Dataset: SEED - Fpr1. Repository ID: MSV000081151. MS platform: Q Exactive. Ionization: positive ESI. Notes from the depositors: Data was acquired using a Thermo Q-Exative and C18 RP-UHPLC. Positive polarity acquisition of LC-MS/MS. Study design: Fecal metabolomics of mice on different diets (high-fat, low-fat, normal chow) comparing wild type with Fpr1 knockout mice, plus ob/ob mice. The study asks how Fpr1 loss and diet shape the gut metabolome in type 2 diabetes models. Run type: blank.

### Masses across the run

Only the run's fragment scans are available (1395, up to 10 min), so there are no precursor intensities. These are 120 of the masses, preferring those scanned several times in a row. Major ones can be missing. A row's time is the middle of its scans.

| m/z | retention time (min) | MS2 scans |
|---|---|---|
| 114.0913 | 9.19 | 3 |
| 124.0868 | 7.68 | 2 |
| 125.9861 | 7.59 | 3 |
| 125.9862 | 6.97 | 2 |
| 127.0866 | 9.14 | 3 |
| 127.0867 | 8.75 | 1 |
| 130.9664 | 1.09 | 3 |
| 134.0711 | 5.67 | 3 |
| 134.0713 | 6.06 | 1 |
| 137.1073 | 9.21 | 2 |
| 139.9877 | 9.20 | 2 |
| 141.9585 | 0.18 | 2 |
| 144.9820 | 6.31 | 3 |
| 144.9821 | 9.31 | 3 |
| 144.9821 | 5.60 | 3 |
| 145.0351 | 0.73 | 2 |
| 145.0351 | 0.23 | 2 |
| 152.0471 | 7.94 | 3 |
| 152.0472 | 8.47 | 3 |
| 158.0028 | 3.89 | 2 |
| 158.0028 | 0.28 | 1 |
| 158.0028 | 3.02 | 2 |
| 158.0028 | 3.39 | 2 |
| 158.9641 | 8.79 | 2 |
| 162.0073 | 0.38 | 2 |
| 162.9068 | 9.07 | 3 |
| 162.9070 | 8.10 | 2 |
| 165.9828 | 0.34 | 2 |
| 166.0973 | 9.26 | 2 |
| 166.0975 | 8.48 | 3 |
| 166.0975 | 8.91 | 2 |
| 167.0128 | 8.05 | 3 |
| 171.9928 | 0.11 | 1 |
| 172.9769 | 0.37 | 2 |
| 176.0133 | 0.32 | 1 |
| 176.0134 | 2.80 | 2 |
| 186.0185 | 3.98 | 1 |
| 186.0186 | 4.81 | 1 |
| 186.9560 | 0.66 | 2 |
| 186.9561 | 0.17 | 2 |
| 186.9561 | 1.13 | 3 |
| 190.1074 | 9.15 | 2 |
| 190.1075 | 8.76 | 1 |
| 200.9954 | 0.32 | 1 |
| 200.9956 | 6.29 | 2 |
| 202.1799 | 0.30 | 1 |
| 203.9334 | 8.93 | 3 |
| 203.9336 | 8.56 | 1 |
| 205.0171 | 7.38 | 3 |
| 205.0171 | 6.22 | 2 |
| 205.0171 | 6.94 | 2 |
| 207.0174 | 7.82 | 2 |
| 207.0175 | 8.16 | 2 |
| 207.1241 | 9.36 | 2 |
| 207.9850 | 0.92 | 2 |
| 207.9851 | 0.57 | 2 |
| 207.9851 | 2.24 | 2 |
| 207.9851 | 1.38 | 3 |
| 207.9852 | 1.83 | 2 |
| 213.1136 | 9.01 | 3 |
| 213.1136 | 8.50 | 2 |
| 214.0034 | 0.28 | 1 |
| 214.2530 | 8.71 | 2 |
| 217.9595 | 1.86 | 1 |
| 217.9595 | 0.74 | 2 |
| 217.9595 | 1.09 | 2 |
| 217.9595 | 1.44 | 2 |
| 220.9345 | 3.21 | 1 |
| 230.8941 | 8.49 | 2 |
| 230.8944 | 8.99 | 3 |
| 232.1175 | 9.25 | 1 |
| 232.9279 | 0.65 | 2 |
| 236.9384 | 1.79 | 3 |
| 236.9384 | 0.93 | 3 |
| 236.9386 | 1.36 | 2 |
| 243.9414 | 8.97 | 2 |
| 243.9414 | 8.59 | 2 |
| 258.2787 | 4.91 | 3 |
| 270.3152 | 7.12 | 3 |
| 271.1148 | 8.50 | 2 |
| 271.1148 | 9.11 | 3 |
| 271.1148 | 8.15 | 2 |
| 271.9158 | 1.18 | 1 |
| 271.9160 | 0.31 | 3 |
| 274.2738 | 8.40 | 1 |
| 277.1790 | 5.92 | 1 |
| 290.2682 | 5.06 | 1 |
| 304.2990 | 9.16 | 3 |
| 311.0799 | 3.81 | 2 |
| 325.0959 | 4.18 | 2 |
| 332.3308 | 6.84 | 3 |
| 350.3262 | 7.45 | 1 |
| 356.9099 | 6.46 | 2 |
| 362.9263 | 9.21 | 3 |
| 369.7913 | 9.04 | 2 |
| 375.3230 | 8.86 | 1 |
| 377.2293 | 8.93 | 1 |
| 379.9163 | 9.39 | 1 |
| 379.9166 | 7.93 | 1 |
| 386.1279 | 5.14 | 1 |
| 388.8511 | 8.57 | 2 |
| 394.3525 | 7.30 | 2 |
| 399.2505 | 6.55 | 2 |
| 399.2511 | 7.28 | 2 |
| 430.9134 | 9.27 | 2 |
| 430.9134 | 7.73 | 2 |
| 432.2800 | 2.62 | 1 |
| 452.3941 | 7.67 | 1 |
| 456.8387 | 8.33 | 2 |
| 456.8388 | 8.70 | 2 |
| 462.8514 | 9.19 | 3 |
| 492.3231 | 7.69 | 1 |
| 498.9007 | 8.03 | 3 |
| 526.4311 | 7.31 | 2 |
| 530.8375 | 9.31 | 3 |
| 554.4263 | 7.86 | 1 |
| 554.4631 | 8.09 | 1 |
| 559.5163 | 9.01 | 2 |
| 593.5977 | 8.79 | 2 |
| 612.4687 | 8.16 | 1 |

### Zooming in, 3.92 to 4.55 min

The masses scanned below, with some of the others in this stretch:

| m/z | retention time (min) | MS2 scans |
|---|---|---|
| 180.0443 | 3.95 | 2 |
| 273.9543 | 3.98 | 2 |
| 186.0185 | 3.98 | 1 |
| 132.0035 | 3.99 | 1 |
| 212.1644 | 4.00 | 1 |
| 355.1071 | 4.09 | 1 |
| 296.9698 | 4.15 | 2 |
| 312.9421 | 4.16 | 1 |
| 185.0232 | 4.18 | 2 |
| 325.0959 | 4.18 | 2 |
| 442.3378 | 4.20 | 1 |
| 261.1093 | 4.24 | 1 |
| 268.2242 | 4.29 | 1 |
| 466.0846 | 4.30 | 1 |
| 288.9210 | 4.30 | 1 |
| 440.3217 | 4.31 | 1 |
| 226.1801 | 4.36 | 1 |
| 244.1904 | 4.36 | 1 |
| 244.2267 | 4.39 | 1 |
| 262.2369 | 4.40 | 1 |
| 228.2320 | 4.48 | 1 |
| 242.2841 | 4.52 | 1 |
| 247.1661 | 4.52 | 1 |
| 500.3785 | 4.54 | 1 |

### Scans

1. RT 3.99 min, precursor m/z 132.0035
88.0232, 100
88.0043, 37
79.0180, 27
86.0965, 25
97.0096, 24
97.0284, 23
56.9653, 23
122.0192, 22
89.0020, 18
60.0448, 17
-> Unknown.

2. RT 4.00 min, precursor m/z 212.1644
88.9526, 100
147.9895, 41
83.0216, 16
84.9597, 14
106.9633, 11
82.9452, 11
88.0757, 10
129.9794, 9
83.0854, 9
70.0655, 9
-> Composition C12H22NO2+; not identified further. This ion alone may not settle the call. Some main peaks are unassigned, so the spectrum may be mixed.

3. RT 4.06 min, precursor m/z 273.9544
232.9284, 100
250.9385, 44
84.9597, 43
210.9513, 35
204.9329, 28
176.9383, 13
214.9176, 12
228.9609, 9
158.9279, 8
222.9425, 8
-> Likely inorganic or metal-containing ion.

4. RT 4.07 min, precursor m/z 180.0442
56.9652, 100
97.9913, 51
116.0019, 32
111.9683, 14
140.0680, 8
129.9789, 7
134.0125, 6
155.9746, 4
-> Probably not a sample metabolite as such: calcium adduct ion, CaC6H10N3O+.

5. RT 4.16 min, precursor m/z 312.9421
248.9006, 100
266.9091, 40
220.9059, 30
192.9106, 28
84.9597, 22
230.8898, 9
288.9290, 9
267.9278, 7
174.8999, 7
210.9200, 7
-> Likely inorganic or metal-containing ion.

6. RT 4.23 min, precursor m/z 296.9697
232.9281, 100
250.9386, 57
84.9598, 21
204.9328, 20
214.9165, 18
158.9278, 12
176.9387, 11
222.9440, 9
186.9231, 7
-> Likely inorganic or metal-containing ion.

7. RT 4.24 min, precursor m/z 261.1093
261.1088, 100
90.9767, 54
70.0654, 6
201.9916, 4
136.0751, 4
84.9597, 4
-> Likely inorganic or metal-containing ion. A better scan would help confirm this.

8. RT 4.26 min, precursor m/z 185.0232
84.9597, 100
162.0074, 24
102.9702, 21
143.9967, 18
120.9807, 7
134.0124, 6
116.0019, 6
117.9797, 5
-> Probably not a sample metabolite as such: calcium adduct ion, CaC5H9N2O3+.

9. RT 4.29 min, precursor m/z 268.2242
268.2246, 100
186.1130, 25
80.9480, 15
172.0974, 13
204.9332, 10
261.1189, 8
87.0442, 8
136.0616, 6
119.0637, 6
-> Tentative composition C14H31NNaO2+. This ion alone may not settle the call.

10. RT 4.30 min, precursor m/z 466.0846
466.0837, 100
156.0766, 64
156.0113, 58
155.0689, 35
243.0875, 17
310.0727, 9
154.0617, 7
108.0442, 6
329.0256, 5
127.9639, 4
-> Likely COc1cc(NS(=O)(=O)c2ccc(NS(=O)(=O)c3ccc(N)cc3)cc2)nc(OC)n1 (C18H19N5O6S2, [M+H]+). Likely class: Benzene and substituted derivatives.
Peak formulas, by exact mass: 466.0837 C18H20N5O6S2+ precursor; 329.0256 C12H13N2O5S2+ loss of C6H7N3O; 310.0727 C12H14N4O4S+•; 156.0766 C6H10N3O2+ from *Nc1cc(OC)nc(OC)n1; 156.0113 C6H6NO2S+ from *S(=O)(=O)c1ccc(N)cc1; 155.0689 C6H9N3O2+•; 154.0617 C6H8N3O2+ from *Nc1cc(OC)nc(OC)n1; 108.0442 C6H6NO+
Possible structures for C18H19N5O6S2 [M+H]+ (probability): COc1cc(NS(=O)(=O)c2ccc(NS(=O)(=O)c3ccc(N)cc3)cc2)nc(OC)n1 (0.74); something else (0.26)

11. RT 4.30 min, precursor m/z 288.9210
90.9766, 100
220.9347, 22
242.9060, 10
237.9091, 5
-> Likely inorganic or metal-containing ion.

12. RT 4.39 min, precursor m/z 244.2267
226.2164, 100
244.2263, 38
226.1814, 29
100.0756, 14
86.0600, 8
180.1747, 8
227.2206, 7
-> C14H30NO2+; most likely C14H29NO2 as [M+H]+. No structure assigned.
Peak formulas, by exact mass: 244.2263 C14H30NO2+ precursor; 226.2164 C14H28NO+ loss of H2O; 180.1747 C12H22N+; 100.0756 C5H10NO+ loss of C9H20O; 86.0600 C4H8NO+ loss of C10H22O

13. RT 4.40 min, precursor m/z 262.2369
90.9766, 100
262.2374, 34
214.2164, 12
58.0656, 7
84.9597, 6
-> Composition C14H32NO3+; not identified further. A better scan would help confirm this. Some main peaks are unassigned, so the spectrum may be mixed.

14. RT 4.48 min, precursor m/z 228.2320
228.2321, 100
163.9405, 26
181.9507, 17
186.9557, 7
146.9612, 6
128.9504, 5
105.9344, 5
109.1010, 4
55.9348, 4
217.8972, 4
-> Likely inorganic or metal-containing ion.

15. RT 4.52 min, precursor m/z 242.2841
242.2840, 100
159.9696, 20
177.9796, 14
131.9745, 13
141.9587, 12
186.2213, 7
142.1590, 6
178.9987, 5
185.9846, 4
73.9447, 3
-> Tentative composition C16H36N+.

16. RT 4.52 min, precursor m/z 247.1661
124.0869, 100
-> Tentative composition C12H19N6+. A better scan would help confirm this.
Peak formulas, by exact mass: 124.0869 C6H10N3+ loss of C6H9N3

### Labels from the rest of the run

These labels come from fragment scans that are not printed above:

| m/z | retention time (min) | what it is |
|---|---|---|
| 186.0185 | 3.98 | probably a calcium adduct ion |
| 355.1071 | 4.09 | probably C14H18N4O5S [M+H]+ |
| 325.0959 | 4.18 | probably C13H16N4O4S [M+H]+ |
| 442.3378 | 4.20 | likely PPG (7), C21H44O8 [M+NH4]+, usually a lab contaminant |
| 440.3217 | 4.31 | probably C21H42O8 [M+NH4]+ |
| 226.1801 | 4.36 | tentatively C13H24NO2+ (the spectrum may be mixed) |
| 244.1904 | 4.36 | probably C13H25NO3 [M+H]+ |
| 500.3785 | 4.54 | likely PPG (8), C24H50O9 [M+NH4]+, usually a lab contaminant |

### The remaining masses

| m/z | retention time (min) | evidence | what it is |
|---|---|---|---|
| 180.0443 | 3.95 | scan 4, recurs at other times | probably a calcium adduct ion (perhaps background, or a peak's tail) |
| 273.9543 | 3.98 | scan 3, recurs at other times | probably an inorganic or metal-containing ion (perhaps background, or a peak's tail) |
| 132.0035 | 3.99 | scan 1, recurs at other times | no label (perhaps background, or a peak's tail) |
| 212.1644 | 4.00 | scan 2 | probably C12H22NO2+ (the spectrum may be mixed) |
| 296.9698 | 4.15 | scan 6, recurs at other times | probably an inorganic or metal-containing ion (perhaps background, or a peak's tail) |
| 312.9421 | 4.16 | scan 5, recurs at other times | probably an inorganic or metal-containing ion (perhaps background, or a peak's tail) |
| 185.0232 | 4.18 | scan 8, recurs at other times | probably a calcium adduct ion (perhaps background, or a peak's tail) |
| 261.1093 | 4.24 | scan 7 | probably an inorganic or metal-containing ion |
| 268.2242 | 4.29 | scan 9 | tentatively C14H31NNaO2+ |
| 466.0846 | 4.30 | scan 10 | likely COc1cc(NS(=O)(=O)c2ccc(NS(=O)(=O)c3ccc(N)cc3)cc2)nc(OC)n1, C18H19N5O6S2 [M+H]+, often an added standard |
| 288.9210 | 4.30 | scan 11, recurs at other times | probably an inorganic or metal-containing ion (perhaps background, or a peak's tail) |
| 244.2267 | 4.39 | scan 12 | probably C14H29NO2 [M+H]+ |
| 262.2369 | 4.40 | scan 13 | probably C14H32NO3+ (the spectrum may be mixed) |
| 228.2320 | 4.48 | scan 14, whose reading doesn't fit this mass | no label |
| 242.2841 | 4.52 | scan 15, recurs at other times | tentatively C16H36N+ (perhaps background, or a peak's tail) |
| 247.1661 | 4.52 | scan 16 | tentatively C12H19N6+ |